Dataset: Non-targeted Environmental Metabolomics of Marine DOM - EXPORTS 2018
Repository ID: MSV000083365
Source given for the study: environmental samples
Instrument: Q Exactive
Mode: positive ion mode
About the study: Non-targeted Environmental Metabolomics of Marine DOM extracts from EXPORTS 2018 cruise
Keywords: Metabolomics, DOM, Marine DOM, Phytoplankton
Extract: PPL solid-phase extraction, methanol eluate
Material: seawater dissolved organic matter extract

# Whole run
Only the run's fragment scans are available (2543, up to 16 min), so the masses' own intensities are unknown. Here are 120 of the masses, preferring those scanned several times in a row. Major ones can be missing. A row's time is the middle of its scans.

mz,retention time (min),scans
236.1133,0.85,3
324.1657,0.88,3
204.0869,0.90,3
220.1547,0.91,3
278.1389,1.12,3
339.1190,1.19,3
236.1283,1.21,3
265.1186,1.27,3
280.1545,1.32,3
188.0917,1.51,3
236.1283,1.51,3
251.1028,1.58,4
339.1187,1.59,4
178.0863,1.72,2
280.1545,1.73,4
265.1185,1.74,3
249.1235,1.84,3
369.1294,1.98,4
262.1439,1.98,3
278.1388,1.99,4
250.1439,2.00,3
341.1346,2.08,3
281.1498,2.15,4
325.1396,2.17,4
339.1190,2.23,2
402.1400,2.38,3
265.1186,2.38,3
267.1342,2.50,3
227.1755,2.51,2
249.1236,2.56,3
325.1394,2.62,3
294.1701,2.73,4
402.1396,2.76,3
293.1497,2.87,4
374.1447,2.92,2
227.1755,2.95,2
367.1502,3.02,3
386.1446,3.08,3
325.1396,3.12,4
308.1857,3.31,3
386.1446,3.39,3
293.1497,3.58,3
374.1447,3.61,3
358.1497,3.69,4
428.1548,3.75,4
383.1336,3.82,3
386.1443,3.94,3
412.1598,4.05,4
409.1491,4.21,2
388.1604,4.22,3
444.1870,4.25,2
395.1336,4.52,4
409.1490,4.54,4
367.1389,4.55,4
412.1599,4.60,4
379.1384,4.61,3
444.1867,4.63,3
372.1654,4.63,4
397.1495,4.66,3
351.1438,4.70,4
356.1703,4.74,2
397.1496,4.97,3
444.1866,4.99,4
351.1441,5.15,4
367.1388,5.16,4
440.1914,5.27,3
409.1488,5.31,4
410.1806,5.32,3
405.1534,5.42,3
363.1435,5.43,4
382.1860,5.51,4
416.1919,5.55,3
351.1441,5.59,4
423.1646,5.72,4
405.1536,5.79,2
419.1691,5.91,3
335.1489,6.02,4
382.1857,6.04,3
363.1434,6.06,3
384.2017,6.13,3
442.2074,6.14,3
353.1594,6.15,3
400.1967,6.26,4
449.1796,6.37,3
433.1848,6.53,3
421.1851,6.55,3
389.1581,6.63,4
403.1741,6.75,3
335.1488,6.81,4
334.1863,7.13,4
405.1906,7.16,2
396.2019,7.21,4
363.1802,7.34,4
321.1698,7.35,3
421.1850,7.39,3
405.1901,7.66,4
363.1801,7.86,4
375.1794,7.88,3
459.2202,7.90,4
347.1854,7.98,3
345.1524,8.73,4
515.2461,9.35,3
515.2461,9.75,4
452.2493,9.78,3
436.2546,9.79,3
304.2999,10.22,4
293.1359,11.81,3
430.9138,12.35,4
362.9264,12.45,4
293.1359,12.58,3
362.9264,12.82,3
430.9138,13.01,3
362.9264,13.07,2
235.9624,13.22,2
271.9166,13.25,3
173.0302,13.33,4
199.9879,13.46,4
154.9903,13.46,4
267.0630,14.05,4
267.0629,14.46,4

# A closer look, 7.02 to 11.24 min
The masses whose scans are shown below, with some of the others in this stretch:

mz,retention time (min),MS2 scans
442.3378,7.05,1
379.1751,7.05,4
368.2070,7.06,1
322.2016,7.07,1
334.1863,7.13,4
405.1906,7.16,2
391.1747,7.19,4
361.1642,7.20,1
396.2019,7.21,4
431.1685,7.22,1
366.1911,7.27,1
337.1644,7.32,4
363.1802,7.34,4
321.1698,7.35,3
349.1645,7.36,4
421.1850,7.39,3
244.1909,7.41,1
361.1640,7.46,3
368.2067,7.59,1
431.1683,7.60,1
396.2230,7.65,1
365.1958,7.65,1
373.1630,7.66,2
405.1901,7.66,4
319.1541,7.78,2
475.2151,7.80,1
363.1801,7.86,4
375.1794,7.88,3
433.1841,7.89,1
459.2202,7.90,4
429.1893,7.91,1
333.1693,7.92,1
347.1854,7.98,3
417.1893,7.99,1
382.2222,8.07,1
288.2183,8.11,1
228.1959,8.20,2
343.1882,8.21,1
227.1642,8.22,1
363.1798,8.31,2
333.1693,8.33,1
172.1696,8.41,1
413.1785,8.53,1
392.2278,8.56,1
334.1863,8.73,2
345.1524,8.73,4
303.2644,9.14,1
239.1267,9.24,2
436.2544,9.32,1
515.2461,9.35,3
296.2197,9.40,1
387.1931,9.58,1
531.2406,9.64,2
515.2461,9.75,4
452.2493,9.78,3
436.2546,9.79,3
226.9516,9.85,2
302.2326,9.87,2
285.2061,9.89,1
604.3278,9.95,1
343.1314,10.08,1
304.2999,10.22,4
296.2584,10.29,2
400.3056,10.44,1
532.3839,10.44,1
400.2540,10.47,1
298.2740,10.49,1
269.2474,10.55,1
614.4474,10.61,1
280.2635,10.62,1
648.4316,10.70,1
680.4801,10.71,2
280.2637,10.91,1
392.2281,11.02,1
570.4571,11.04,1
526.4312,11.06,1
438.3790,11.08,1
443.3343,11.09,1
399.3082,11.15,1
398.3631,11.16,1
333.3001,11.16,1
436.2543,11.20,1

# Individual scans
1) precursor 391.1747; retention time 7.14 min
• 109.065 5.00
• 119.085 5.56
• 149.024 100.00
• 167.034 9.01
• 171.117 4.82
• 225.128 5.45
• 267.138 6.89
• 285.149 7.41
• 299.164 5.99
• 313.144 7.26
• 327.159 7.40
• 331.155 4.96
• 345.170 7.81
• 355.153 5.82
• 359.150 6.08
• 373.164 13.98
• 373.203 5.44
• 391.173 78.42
Ion C21H27O7+, likely [M+H]+ of C21H26O7; structure open. (p = 0.74).
Fragment ions:
  109.065 C7H9O+
  119.085 C9H11+
  149.024 C8H5O3+
  167.034 C8H7O4+
  171.117 C13H15+
  225.128 C16H17O+ loss of C5H10O6
  267.138 C18H19O2+ loss of C3H8O5
  285.149 C18H21O3+ loss of C3H6O4
  299.164 C19H23O3+ loss of C2H4O4
  313.144 C19H21O4+ loss of C2H6O3
  327.159 C20H23O4+ loss of CH2O2 + H2O
  331.155 C19H23O5+ loss of C2H4O2
  345.170 C20H25O5+ loss of CH2O2
  359.150 C20H23O6+ loss of CH4O
  373.164 C21H25O6+ loss of H2O
  391.173 precursor
Ranked candidates for C21H26O7 [M+H]+:
  Salvinorin B, COC(=O)C1CC(O)C(=O)C2C1(C)CCC1C(=O)OC(c3ccoc3)CC12C (24%)
  C=C1CC23CC1(O)CCC2C12C=COC(O1)C(C)(C(=O)OC)C2C3C(=O)OC (10%)
  CCOC(=O)C1CC(O)CC2C1C1CC3(OC(c4ccoc4)CC23C)C(=O)O1 (6%)
  none of these (60%)

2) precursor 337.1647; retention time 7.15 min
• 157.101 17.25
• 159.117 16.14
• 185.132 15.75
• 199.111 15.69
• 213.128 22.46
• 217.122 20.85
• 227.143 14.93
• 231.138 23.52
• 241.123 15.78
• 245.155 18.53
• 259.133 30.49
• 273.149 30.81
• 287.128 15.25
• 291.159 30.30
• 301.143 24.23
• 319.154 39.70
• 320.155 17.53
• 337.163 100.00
Ion C18H25O6+, likely [M+H]+ of C18H24O6; structure open. (p = 0.90).
Fragment ions:
  157.101 C12H13+ loss of C6H12O6
  159.117 C12H15+ loss of C6H10O6
  185.132 C14H17+ loss of C4H8O6
  199.111 C14H15O+ loss of C4H10O5
  213.128 C15H17O+ loss of C3H8O5
  217.122 C14H17O2+ loss of C4H8O4
  227.143 C16H19O+ loss of C2H6O5
  231.138 C15H19O2+ loss of C3H6O4
  241.123 C16H17O2+
  245.155 C16H21O2+ loss of C2H4O4
  259.133 C16H19O3+ loss of C2H6O3
  273.149 C17H21O3+ loss of CH2O2 + H2O
  287.128 C17H19O4+
  291.159 C17H23O4+ loss of CH2O2
  301.143 C18H21O4+ loss of 2 H2O
  319.154 C18H23O5+ loss of H2O
  337.163 precursor

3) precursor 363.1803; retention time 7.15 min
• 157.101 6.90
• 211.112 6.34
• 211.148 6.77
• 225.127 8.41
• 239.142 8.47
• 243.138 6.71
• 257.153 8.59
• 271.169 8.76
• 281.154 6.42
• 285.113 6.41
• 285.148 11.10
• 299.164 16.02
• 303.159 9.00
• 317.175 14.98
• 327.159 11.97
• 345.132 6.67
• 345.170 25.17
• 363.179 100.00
Composition C20H27O6+; not identified further. (p = 1.00).
Fragment ions:
  157.101 C12H13+
  211.112 C15H15O+ loss of C5H12O5
  211.148 C16H19+ loss of C4H8O6
  225.127 C16H17O+ loss of C4H10O5
  239.142 C17H19O+ loss of C3H8O5
  243.138 C16H19O2+ loss of C4H8O4
  257.153 C17H21O2+ loss of C3H6O4
  271.169 C18H23O2+ loss of C2H4O4
  281.154 C19H21O2+
  285.113 C17H17O4+
  285.148 C18H21O3+ loss of C2H6O3
  299.164 C19H23O3+ loss of CH2O2 + H2O
  303.159 C18H23O4+ loss of C2H4O2
  317.175 C19H25O4+ loss of CH2O2
  327.159 C20H23O4+ loss of 2 H2O
  345.170 C20H25O5+ loss of H2O
  363.179 precursor

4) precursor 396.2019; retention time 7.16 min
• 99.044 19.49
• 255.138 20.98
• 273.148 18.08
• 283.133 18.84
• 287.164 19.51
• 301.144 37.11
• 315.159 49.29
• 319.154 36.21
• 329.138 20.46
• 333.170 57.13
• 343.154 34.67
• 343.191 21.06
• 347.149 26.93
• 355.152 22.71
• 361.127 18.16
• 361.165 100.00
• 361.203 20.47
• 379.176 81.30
Ion C20H30NO7+, likely [M+NH4]+ of C20H26O7; structure open. (p = 0.95).
Fragment ions:
  99.044 C5H7O2+
  255.138 C17H19O2+
  273.148 C17H21O3+ loss of C3H9NO4
  283.133 C18H19O3+
  287.164 C18H23O3+ loss of C2H7NO4
  301.144 C18H21O4+
  315.159 C19H23O4+
  319.154 C18H23O5+ loss of C2H7NO2
  329.138 C19H21O5+
  333.170 C19H25O5+ loss of CH5NO2
  343.154 C20H23O5+ loss of 2 H2O + NH3
  347.149 C19H23O6+
  361.165 C20H25O6+ loss of H2O + NH3
  379.176 C20H27O7+ loss of NH3

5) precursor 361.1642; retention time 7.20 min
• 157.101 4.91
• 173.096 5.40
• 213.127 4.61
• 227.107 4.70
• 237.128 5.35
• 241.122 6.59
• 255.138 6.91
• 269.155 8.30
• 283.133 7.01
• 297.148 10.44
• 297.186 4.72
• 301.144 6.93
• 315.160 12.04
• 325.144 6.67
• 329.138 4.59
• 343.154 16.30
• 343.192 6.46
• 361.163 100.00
Composition C20H25O6+; not identified further. (p = 1.00).
Fragment ions:
  157.101 C12H13+
  173.096 C12H13O+ loss of C8H12O5
  213.127 C15H17O+ loss of C5H8O5
  227.107 C15H15O2+ loss of C5H10O4
  237.128 C17H17O+ loss of C3H8O5
  241.122 C16H17O2+ loss of C4H8O4
  255.138 C17H19O2+ loss of C3H6O4
  283.133 C18H19O3+ loss of C2H6O3
  297.148 C19H21O3+ loss of CH2O2 + H2O
  301.144 C18H21O4+ loss of C2H4O2
  315.160 C19H23O4+ loss of CH2O2
  325.144 C20H21O4+ loss of 2 H2O
  329.138 C19H21O5+ loss of CH4O
  343.154 C20H23O5+ loss of H2O
  361.163 precursor

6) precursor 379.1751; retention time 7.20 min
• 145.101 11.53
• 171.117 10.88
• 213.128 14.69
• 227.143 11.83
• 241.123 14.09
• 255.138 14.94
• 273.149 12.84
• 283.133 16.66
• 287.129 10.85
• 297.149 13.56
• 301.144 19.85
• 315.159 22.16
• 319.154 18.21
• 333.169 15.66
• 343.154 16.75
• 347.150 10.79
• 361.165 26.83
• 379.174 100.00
Composition C20H27O7+; not identified further. (p = 1.00).
Fragment ions:
  145.101 C11H13+
  171.117 C13H15+
  213.128 C15H17O+ loss of C5H10O6
  227.143 C16H19O+ loss of C4H8O6
  241.123 C16H17O2+ loss of C4H10O5
  255.138 C17H19O2+ loss of C3H8O5
  273.149 C17H21O3+ loss of C3H6O4
  283.133 C18H19O3+
  287.129 C17H19O4+ loss of C3H8O3
  297.149 C19H21O3+
  301.144 C18H21O4+ loss of C2H6O3
  315.159 C19H23O4+ loss of CH2O2 + H2O
  319.154 C18H23O5+ loss of C2H4O2
  333.169 C19H25O5+ loss of CH2O2
  343.154 C20H23O5+ loss of 2 H2O
  347.150 C19H23O6+ loss of CH4O
  361.165 C20H25O6+ loss of H2O
  379.174 precursor

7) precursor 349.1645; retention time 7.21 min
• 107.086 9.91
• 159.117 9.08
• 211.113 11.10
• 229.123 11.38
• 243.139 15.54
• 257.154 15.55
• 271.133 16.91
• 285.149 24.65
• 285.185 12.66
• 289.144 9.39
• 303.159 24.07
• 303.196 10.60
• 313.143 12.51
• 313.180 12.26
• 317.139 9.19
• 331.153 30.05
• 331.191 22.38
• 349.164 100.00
Composition C19H25O6+; not identified further. (p = 1.00).
Fragment ions:
  107.086 C8H11+
  159.117 C12H15+ loss of C7H10O6
  211.113 C15H15O+ loss of C4H10O5
  229.123 C15H17O2+ loss of C4H8O4
  243.139 C16H19O2+ loss of C3H6O4
  257.154 C17H21O2+ loss of C2H4O4
  271.133 C17H19O3+ loss of C2H6O3
  285.149 C18H21O3+ loss of CH2O2 + H2O
  289.144 C17H21O4+ loss of C2H4O2
  303.159 C18H23O4+ loss of CH2O2
  313.143 C19H21O4+ loss of 2 H2O
  317.139 C18H21O5+ loss of CH4O
  331.153 C19H23O5+ loss of H2O
  349.164 precursor

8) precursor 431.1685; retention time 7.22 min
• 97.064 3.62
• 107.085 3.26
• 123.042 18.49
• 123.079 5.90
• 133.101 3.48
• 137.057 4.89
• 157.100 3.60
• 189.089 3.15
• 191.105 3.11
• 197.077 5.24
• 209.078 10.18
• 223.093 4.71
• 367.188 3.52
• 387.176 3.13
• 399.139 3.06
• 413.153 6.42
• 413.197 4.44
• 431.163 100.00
By mass alone: 133.101 C10H13+, 107.085 C8H11+.

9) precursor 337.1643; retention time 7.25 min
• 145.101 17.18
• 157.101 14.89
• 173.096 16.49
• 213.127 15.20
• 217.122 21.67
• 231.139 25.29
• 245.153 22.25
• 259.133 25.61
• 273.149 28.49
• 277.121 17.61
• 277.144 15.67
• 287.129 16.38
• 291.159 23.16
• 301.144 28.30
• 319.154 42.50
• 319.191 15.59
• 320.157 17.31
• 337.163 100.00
Ion C18H25O6+, likely [M+H]+ of C18H24O6; structure open. (p = 0.90).
Fragment ions:
  145.101 C11H13+ loss of C7H12O6
  157.101 C12H13+ loss of C6H12O6
  173.096 C12H13O+ loss of C6H12O5
  213.127 C15H17O+ loss of C3H8O5
  217.122 C14H17O2+ loss of C4H8O4
  231.139 C15H19O2+ loss of C3H6O4
  245.153 C16H21O2+ loss of C2H4O4
  259.133 C16H19O3+ loss of C2H6O3
  273.149 C17H21O3+ loss of CH2O2 + H2O
  277.144 C16H21O4+ loss of C2H4O2
  287.129 C17H19O4+
  291.159 C17H23O4+ loss of CH2O2
  301.144 C18H21O4+ loss of 2 H2O
  319.154 C18H23O5+ loss of H2O
  337.163 precursor

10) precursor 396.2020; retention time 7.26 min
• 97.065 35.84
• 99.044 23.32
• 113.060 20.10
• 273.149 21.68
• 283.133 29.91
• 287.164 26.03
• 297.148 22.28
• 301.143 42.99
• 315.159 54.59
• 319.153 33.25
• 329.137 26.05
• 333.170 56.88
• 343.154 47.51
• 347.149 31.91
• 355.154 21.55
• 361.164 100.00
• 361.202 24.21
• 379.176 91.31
Ion C20H30NO7+, likely [M+NH4]+ of C20H26O7; structure open. (p = 0.95).
Fragment ions:
  97.065 C6H9O+
  99.044 C5H7O2+
  113.060 C6H9O2+
  273.149 C17H21O3+ loss of C3H9NO4
  283.133 C18H19O3+
  287.164 C18H23O3+ loss of C2H7NO4
  297.148 C19H21O3+
  301.143 C18H21O4+
  315.159 C19H23O4+
  319.153 C18H23O5+ loss of C2H7NO2
  333.170 C19H25O5+ loss of CH5NO2
  343.154 C20H23O5+ loss of 2 H2O + NH3
  347.149 C19H23O6+
  361.164 C20H25O6+ loss of H2O + NH3
  379.176 C20H27O7+ loss of NH3

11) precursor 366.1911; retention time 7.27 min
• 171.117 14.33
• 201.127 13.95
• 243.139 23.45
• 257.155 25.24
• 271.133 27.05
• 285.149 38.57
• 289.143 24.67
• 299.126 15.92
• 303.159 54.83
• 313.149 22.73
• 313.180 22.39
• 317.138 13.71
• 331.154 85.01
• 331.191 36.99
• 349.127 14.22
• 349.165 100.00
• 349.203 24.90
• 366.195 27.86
Ion C19H28NO6+, likely [M+NH4]+ of C19H24O6; structure open. (p = 0.96).
Fragment ions:
  171.117 C13H15+ loss of C6H13NO6
  201.127 C14H17O+ loss of C5H11NO5
  243.139 C16H19O2+ loss of C3H9NO4
  257.155 C17H21O2+ loss of C2H7NO4
  271.133 C17H19O3+
  285.149 C18H21O3+
  289.143 C17H21O4+ loss of C2H7NO2
  303.159 C18H23O4+ loss of CH5NO2
  317.138 C18H21O5+
  331.154 C19H23O5+ loss of H2O + NH3
  349.165 C19H25O6+ loss of NH3
  366.195 precursor

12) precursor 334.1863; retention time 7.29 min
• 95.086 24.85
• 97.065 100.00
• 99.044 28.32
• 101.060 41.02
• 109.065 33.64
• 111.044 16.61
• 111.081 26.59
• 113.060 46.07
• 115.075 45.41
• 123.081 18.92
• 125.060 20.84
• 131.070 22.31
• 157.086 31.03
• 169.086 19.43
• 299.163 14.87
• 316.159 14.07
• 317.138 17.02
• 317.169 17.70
Ion C15H28NO7+, likely [M+NH4]+ of C15H24O7; structure open. (p = 0.90).
Fragment ions:
  95.086 C7H11+
  97.065 C6H9O+
  99.044 C5H7O2+
  101.060 C5H9O2+
  109.065 C7H9O+
  111.044 C6H7O2+
  111.081 C7H11O+
  113.060 C6H9O2+
  115.075 C6H11O2+
  125.060 C7H9O2+
  131.070 C6H11O3+
  157.086 C8H13O3+ loss of C7H15NO4
  169.086 C9H13O3+ loss of C6H15NO4

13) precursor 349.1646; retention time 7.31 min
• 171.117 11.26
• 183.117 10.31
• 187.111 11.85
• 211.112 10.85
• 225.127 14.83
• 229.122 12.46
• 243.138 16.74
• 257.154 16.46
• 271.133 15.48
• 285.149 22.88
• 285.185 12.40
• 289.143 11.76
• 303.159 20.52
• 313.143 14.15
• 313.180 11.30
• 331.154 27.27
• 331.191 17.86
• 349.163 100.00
Composition C19H25O6+; not identified further. (p = 1.00).
Fragment ions:
  171.117 C13H15+ loss of C6H10O6
  183.117 C14H15+ loss of C5H10O6
  187.111 C13H15O+ loss of C6H10O5
  211.112 C15H15O+ loss of C4H10O5
  225.127 C16H17O+ loss of C3H8O5
  229.122 C15H17O2+ loss of C4H8O4
  243.138 C16H19O2+ loss of C3H6O4
  257.154 C17H21O2+ loss of C2H4O4
  271.133 C17H19O3+ loss of C2H6O3
  285.149 C18H21O3+ loss of CH2O2 + H2O
  289.143 C17H21O4+ loss of C2H4O2
  303.159 C18H23O4+ loss of CH2O2
  313.143 C19H21O4+ loss of 2 H2O
  331.154 C19H23O5+ loss of H2O
  349.163 precursor

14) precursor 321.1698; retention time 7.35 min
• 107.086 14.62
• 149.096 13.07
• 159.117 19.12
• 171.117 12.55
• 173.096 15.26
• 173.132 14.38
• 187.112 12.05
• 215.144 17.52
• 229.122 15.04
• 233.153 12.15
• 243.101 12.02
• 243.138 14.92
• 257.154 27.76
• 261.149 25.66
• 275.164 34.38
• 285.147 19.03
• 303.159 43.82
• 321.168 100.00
Composition C18H25O5+; not identified further. (p = 1.00).
Fragment ions:
  107.086 C8H11+
  149.096 C10H13O+ loss of C8H12O4
  159.117 C12H15+ loss of C6H10O5
  171.117 C13H15+ loss of C5H10O5
  173.096 C12H13O+ loss of C6H12O4
  173.132 C13H17+ loss of C5H8O5
  187.112 C13H15O+ loss of C5H10O4
  215.144 C15H19O+ loss of C3H6O4
  229.122 C15H17O2+ loss of C3H8O3
  233.153 C15H21O2+ loss of C3H4O3
  243.101 C15H15O3+
  243.138 C16H19O2+ loss of C2H6O3
  257.154 C17H21O2+ loss of CH2O2 + H2O
  261.149 C16H21O3+ loss of C2H4O2
  275.164 C17H23O3+ loss of CH2O2
  303.159 C18H23O4+ loss of H2O
  321.168 precursor

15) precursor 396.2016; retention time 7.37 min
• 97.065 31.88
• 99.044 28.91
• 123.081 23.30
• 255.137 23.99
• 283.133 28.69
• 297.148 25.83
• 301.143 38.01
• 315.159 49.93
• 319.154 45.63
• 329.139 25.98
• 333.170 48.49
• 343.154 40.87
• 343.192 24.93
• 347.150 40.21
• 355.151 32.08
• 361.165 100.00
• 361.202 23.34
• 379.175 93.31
Ion C20H30NO7+, likely [M+NH4]+ of C20H26O7; structure open. (p = 0.95).
Fragment ions:
  97.065 C6H9O+
  99.044 C5H7O2+
  255.137 C17H19O2+
  283.133 C18H19O3+
  297.148 C19H21O3+
  301.143 C18H21O4+
  315.159 C19H23O4+
  319.154 C18H23O5+ loss of C2H7NO2
  329.139 C19H21O5+
  333.170 C19H25O5+ loss of CH5NO2
  343.154 C20H23O5+ loss of 2 H2O + NH3
  347.150 C19H23O6+
  361.165 C20H25O6+ loss of H2O + NH3
  379.175 C20H27O7+ loss of NH3

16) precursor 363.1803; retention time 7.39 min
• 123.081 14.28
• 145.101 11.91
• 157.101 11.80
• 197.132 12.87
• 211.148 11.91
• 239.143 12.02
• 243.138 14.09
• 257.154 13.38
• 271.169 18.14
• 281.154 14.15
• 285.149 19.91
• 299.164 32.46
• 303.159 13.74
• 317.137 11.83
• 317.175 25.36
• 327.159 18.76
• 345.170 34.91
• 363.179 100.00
Ion C20H27O6+, likely [M+H]+ of C20H26O6; structure open. (p = 0.90).
Fragment ions:
  145.101 C11H13+
  157.101 C12H13+
  197.132 C15H17+ loss of C5H10O6
  211.148 C16H19+ loss of C4H8O6
  239.143 C17H19O+ loss of C3H8O5
  243.138 C16H19O2+ loss of C4H8O4
  257.154 C17H21O2+ loss of C3H6O4
  271.169 C18H23O2+ loss of C2H4O4
  281.154 C19H21O2+
  285.149 C18H21O3+ loss of C2H6O3
  299.164 C19H23O3+ loss of CH2O2 + H2O
  303.159 C18H23O4+ loss of C2H4O2
  317.137 C18H21O5+ loss of C2H6O
  317.175 C19H25O4+ loss of CH2O2
  327.159 C20H23O4+ loss of 2 H2O
  345.170 C20H25O5+ loss of H2O
  363.179 precursor

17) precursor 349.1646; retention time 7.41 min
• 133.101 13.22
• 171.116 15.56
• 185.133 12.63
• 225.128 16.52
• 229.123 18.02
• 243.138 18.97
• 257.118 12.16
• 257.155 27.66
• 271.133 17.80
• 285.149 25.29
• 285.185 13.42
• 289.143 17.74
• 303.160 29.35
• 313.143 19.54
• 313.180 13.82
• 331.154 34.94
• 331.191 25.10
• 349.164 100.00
Composition C19H25O6+; not identified further. (p = 1.00).
Fragment ions:
  133.101 C10H13+
  171.116 C13H15+ loss of C6H10O6
  185.133 C14H17+ loss of C5H8O6
  225.128 C16H17O+ loss of C3H8O5
  229.123 C15H17O2+ loss of C4H8O4
  243.138 C16H19O2+ loss of C3H6O4
  257.118 C16H17O3+ loss of C3H8O3
  257.155 C17H21O2+ loss of C2H4O4
  271.133 C17H19O3+ loss of C2H6O3
  285.149 C18H21O3+ loss of CH2O2 + H2O
  289.143 C17H21O4+ loss of C2H4O2
  303.160 C18H23O4+ loss of CH2O2
  313.143 C19H21O4+ loss of 2 H2O
  331.154 C19H23O5+ loss of H2O
  349.164 precursor

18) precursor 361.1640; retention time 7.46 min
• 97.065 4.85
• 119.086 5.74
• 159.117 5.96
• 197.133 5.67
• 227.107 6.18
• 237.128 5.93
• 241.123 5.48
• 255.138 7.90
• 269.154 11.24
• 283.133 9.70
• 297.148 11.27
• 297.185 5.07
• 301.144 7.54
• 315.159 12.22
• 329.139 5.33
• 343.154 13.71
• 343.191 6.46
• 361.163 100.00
Composition C20H25O6+; not identified further. (p = 1.00).
Fragment ions:
  97.065 C6H9O+
  119.086 C9H11+
  159.117 C12H15+
  197.133 C15H17+ loss of C5H8O6
  227.107 C15H15O2+ loss of C5H10O4
  237.128 C17H17O+ loss of C3H8O5
  241.123 C16H17O2+ loss of C4H8O4
  255.138 C17H19O2+ loss of C3H6O4
  269.154 C18H21O2+ loss of C2H4O4
  283.133 C18H19O3+ loss of C2H6O3
  297.148 C19H21O3+ loss of CH2O2 + H2O
  301.144 C18H21O4+ loss of C2H4O2
  315.159 C19H23O4+ loss of CH2O2
  329.139 C19H21O5+ loss of CH4O
  343.154 C20H23O5+ loss of H2O
  361.163 precursor

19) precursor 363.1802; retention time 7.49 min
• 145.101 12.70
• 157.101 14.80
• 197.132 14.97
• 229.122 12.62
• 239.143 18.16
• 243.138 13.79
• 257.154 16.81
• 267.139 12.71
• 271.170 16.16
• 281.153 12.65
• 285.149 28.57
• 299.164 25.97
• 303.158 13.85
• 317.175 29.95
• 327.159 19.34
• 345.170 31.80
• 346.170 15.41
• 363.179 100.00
Ion C20H27O6+, likely [M+H]+ of C20H26O6; structure open. (p = 0.92).
Fragment ions:
  145.101 C11H13+
  157.101 C12H13+
  197.132 C15H17+ loss of C5H10O6
  229.122 C15H17O2+ loss of C5H10O4
  239.143 C17H19O+ loss of C3H8O5
  243.138 C16H19O2+ loss of C4H8O4
  257.154 C17H21O2+ loss of C3H6O4
  267.139 C18H19O2+
  271.170 C18H23O2+ loss of C2H4O4
  281.153 C19H21O2+
  285.149 C18H21O3+ loss of C2H6O3
  299.164 C19H23O3+ loss of CH2O2 + H2O
  303.158 C18H23O4+ loss of C2H4O2
  317.175 C19H25O4+ loss of CH2O2
  327.159 C20H23O4+ loss of 2 H2O
  345.170 C20H25O5+ loss of H2O
  363.179 precursor

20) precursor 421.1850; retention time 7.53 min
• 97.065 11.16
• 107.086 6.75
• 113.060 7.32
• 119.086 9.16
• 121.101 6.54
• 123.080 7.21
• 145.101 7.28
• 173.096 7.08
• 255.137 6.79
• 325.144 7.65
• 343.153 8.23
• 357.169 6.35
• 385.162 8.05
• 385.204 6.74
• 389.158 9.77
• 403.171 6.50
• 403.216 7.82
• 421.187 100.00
Composition C22H29O8+; not identified further. (p = 0.93).
Fragment ions:
  97.065 C6H9O+
  107.086 C8H11+
  113.060 C6H9O2+
  119.086 C9H11+
  121.101 C9H13+
  145.101 C11H13+
  173.096 C12H13O+
  325.144 C20H21O4+
  343.153 C20H23O5+ loss of C2H6O3
  357.169 C21H25O5+ loss of CH2O2 + H2O
  421.187 precursor

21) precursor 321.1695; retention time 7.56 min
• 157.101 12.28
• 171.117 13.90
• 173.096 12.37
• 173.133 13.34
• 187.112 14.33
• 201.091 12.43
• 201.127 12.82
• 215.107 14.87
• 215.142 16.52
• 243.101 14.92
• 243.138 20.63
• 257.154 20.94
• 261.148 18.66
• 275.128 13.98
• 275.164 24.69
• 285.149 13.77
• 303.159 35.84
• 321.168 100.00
Composition C18H25O5+; not identified further. (p = 1.00).
Fragment ions:
  157.101 C12H13+ loss of C6H12O5
  171.117 C13H15+ loss of C5H10O5
  173.096 C12H13O+ loss of C6H12O4
  173.133 C13H17+ loss of C5H8O5
  187.112 C13H15O+ loss of C5H10O4
  201.091 C13H13O2+ loss of C5H12O3
  201.127 C14H17O+ loss of C4H8O4
  215.107 C14H15O2+ loss of C4H10O3
  215.142 C15H19O+ loss of C3H6O4
  243.101 C15H15O3+
  243.138 C16H19O2+ loss of C2H6O3
  257.154 C17H21O2+ loss of CH2O2 + H2O
  261.148 C16H21O3+ loss of C2H4O2
  275.128 C16H19O4+ loss of C2H6O
  275.164 C17H23O3+ loss of CH2O2
  285.149 C18H21O3+ loss of 2 H2O
  303.159 C18H23O4+ loss of H2O
  321.168 precursor

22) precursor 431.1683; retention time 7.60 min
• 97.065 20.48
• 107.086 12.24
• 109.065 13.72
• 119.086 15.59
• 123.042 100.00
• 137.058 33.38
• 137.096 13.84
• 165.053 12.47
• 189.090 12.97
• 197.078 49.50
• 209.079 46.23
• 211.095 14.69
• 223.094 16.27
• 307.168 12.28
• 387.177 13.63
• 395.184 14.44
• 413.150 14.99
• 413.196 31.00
By mass alone: 137.096 C9H13O+, 119.086 C9H11+, 109.065 C7H9O+, 107.086 C8H11+, 97.065 C6H9O+.

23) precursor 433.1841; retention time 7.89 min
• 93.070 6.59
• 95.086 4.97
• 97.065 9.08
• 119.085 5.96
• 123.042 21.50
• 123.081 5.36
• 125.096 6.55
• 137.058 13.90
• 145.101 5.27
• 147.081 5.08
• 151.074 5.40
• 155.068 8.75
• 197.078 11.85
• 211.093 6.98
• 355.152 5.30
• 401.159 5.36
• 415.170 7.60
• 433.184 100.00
Ion formula probably C21H30NaO8+. (p = 0.55).
Fragment ions:
  93.070 C7H9+
  95.086 C7H11+
  97.065 C6H9O+
  119.085 C9H11+
  123.042 C5H8NaO2+
  125.096 C8H13O+
  137.058 C6H10NaO2+
  145.101 C11H13+
  147.081 C10H11O+
  155.068 C6H12NaO3+
  197.078 C8H14NaO4+
  211.093 C9H16NaO4+
  355.152 C19H24NaO5+ loss of C2H6O3
  401.159 C20H26NaO7+ loss of CH4O
  433.184 precursor

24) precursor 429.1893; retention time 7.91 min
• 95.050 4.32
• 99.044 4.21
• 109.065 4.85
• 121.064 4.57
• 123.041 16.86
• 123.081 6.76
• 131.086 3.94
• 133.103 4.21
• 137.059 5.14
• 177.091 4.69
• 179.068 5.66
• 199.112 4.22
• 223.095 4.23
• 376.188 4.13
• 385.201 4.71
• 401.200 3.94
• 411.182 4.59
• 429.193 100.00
Losses from the precursor: CO2 to 385.201. By mass alone: 121.064 C8H9O+, 109.065 C7H9O+, 99.044 C5H7O2+, 95.050 C6H7O+.

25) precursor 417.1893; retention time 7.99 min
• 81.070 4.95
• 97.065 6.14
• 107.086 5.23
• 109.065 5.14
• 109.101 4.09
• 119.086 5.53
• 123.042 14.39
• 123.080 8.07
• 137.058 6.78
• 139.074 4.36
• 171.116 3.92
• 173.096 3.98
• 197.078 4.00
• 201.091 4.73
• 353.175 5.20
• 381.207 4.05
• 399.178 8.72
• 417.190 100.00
Ion formula probably C23H29O7+. This scan alone may not settle the call. (p = 0.68).
Fragment ions:
  81.070 C6H9+
  97.065 C6H9O+
  107.086 C8H11+
  109.065 C7H9O+
  109.101 C8H13+
  119.086 C9H11+
  171.116 C13H15+
  173.096 C12H13O+
  201.091 C13H13O2+
  353.175 C22H25O4+ loss of CH2O2 + H2O
  417.190 precursor

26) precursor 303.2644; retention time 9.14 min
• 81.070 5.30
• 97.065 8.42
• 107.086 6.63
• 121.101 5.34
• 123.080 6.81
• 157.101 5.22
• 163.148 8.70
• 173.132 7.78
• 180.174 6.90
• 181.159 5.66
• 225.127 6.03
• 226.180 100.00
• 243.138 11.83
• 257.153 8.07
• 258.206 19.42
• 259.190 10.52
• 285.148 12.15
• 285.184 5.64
Ion formula probably C16H35N2O3+. (p = 0.60).
Fragment ions:
  81.070 C6H9+
  97.065 C6H9O+
  107.086 C8H11+
  121.101 C9H13+
  157.101 C12H13+
  163.148 C12H19+
  226.180 C13H24NO2+
  258.206 C14H28NO3+ loss of C2H7N

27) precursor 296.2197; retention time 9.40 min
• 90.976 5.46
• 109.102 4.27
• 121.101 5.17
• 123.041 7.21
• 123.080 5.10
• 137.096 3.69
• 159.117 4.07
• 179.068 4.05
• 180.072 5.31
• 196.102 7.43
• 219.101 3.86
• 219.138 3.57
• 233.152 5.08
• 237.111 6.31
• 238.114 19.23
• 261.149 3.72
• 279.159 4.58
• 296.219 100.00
No confident match or formula.

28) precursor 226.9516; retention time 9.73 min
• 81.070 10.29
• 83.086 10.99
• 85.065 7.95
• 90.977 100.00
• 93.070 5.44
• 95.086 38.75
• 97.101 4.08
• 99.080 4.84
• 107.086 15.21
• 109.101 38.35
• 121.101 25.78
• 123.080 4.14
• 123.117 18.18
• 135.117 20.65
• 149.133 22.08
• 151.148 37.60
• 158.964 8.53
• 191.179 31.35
Likely salt cluster ion. (p = 0.94)

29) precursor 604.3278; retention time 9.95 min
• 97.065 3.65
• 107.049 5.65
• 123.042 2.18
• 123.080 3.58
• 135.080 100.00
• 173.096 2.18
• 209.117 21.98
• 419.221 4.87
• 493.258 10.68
Likely CC(C)(c1ccc(O)cc1)c1ccc(OCC(O)COc2ccc(C(C)(C)c3ccc(OCC(O)CO)cc3)cc2)cc1 (C36H42O7, [M+NH4]+). (p = 0.74). Class: Benzene and substituted derivatives.
Fragment ions:
  107.049 C7H7O+
  135.080 C9H11O+
  209.117 C12H17O3+
  419.221 C27H31O4+ loss of C9H15NO3
  493.258 C30H37O6+ loss of C6H9NO
Ranked candidates for C36H42O7 [M+NH4]+:
  CC(C)(c1ccc(O)cc1)c1ccc(OCC(O)COc2ccc(C(C)(C)c3ccc(OCC(O)CO)cc3)cc2)cc1 (74%)
  CC(C)(c1ccc(OCC(O)CO)cc1)c1ccc(Oc2ccc(C(C)(C)c3ccc(OCC(O)CO)cc3)cc2)cc1 (4%)
  none of these (22%)

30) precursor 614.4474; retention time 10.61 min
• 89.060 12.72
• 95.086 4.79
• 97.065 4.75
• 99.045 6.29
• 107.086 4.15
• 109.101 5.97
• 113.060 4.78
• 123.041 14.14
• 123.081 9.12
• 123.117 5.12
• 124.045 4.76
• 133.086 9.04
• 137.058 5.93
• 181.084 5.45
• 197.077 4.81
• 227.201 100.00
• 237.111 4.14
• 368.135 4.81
Tentatively CCCCCCCCCCCC(=O)OCCOCCOCCOCCOCCOCCOCCOCCOCCO or a related isomer (C30H60O11, [M+NH4]+). (p = 0.56).
Fragment ions:
  89.060 C4H9O2+
  95.086 C7H11+
  97.065 C6H9O+
  99.045 C5H7O2+
  107.086 C8H11+
  109.101 C8H13+
  113.060 C6H9O2+
  123.117 C9H15+
  133.086 C6H13O3+
  227.201 C14H27O2+

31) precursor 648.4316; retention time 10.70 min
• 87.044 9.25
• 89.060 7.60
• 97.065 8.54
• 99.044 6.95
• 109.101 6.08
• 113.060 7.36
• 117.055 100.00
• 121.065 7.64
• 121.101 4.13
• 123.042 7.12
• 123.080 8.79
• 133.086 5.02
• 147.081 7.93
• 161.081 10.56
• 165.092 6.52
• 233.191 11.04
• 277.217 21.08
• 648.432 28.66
Tentatively CCCCCCCCc1ccc(OCCOCCOCCOCCOCCOCCOCCOCCOCC(=O)OC)cc1 or a related isomer (C33H58O11, [M+NH4]+). (p = 0.50).
Fragment ions:
  87.044 C4H7O2+
  89.060 C4H9O2+
  97.065 C6H9O+
  99.044 C5H7O2+
  109.101 C8H13+
  113.060 C6H9O2+
  117.055 C5H9O3+
  121.065 C8H9O+
  121.101 C9H13+
  133.086 C6H13O3+
  147.081 C10H11O+
  161.081 C7H13O4+
  165.092 C10H13O2+
  233.191 C16H25O+
  277.217 C18H29O2+
  648.432 precursor
Ranked candidates for C33H58O11 [M+NH4]+:
  CCCCCCCCc1ccc(OCCOCCOCCOCCOCCOCCOCCOCCOCC(=O)OC)cc1 (18%)
  CCCCCCCCc1ccc(OCCOCCOCCOCCOCCOCCOCCOCCOCCC(=O)O)cc1 (5%)
  none of these (77%)

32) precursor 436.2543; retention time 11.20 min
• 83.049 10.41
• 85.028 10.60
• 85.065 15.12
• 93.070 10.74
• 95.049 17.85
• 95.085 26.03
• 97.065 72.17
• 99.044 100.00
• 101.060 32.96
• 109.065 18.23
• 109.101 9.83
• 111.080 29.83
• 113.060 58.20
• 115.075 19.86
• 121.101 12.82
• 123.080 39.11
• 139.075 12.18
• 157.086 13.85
Ion C20H38NO9+, likely [M+NH4]+ of C20H34O9; structure open. (p = 0.87).
Fragment ions:
  83.049 C5H7O+
  85.028 C4H5O2+
  85.065 C5H9O+
  93.070 C7H9+
  95.049 C6H7O+
  95.085 C7H11+
  97.065 C6H9O+
  99.044 C5H7O2+
  101.060 C5H9O2+
  109.065 C7H9O+
  109.101 C8H13+
  111.080 C7H11O+
  113.060 C6H9O2+
  115.075 C6H11O2+
  121.101 C9H13+
  139.075 C8H11O2+
  157.086 C8H13O3+

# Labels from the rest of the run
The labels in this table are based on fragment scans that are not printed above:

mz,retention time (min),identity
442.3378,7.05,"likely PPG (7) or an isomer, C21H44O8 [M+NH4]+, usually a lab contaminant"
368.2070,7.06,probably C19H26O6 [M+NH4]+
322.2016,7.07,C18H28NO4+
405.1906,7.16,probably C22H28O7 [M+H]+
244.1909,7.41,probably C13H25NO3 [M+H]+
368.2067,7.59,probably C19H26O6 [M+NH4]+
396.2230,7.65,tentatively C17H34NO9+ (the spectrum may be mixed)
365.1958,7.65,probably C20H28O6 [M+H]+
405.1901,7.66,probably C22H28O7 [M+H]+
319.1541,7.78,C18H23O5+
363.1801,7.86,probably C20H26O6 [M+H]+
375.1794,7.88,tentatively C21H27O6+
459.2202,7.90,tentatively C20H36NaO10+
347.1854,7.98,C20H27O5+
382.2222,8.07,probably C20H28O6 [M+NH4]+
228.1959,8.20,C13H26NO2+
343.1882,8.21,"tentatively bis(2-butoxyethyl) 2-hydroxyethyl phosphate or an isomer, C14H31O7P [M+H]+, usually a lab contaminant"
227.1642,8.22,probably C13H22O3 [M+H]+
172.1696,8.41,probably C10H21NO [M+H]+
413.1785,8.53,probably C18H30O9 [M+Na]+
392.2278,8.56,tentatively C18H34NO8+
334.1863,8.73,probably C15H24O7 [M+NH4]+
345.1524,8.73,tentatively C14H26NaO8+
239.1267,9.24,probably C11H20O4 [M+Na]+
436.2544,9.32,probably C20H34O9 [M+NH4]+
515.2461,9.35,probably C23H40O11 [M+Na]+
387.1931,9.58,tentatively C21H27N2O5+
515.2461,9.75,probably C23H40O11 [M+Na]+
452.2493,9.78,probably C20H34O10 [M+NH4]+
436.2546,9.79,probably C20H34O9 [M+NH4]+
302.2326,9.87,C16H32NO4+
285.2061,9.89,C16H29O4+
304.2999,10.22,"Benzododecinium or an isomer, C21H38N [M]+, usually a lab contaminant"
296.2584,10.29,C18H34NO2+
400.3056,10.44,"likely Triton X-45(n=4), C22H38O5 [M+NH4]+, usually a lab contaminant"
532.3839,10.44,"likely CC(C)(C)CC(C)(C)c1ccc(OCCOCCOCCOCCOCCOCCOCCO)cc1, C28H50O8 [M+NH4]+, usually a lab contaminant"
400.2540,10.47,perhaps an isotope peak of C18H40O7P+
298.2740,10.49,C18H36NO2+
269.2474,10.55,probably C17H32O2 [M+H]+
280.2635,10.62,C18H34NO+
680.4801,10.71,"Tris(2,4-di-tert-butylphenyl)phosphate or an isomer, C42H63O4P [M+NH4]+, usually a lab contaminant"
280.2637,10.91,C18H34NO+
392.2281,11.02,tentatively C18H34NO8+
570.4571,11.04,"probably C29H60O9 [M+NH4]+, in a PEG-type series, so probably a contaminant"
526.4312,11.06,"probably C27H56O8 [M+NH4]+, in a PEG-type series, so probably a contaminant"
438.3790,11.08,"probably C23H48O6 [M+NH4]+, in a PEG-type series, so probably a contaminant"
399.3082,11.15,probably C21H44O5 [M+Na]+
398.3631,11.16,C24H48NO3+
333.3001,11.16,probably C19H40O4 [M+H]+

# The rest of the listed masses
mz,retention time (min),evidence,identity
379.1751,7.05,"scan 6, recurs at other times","C20H27O7+ (perhaps background, or a peak's tail)"
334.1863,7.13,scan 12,probably C15H24O7 [M+NH4]+
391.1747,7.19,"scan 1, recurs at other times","probably C21H26O7 [M+H]+ (perhaps background, or a peak's tail)"
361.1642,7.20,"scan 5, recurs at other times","C20H25O6+ (perhaps background, or a peak's tail)"
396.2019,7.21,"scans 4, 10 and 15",probably C20H26O7 [M+NH4]+
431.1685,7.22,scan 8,unknown
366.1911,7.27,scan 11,probably C19H24O6 [M+NH4]+
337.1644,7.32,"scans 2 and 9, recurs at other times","probably C18H24O6 [M+H]+ (perhaps background, or a peak's tail)"
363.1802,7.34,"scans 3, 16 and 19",probably C20H26O6 [M+H]+
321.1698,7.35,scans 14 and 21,C18H25O5+
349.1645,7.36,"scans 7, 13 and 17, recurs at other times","C19H25O6+ (perhaps background, or a peak's tail)"
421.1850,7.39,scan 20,C22H29O8+
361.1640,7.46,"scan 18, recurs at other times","C20H25O6+ (perhaps background, or a peak's tail)"
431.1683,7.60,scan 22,unknown
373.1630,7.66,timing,probably [M+Na]+ of the molecule that gives 368.2067 (C19H26O6)
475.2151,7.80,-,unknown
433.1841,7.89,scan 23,tentatively C21H30NaO8+
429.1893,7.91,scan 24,unknown
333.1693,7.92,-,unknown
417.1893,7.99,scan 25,tentatively C23H29O7+
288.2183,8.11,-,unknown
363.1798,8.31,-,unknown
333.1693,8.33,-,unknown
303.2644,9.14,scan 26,tentatively C16H35N2O3+
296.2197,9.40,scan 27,unknown
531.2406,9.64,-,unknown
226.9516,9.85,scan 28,probably a salt cluster ion
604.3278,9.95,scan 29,"likely CC(C)(c1ccc(O)cc1)c1ccc(OCC(O)COc2ccc(C(C)(C)c3ccc(OCC(O)CO)cc3)cc2)cc1, C36H42O7 [M+NH4]+, usually a lab contaminant"
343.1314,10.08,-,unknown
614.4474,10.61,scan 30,"tentatively CCCCCCCCCCCC(=O)OCCOCCOCCOCCOCCOCCOCCOCCOCCO or an isomer, C30H60O11 [M+NH4]+, usually a lab contaminant"
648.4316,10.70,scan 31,"tentatively CCCCCCCCc1ccc(OCCOCCOCCOCCOCCOCCOCCOCCOCC(=O)OC)cc1 or an isomer, C33H58O11 [M+NH4]+, usually a lab contaminant"
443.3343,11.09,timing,"probably [M+Na]+ of the molecule that gives 438.3790 (C23H48O6), in a PEG-type series, so probably a contaminant"
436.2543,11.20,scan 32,probably C20H34O9 [M+NH4]+

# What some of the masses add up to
- At 7.59 min, 2 masses probably come from one molecule, C19H26O6: 368.2067 [M+NH4]+ and 373.1630 [M+Na]+.
- At 11.08 min, 2 masses probably come from one molecule, C23H48O6, in a PEG-type series, so probably a contaminant: 438.3790 [M+NH4]+ and 443.3343 [M+Na]+.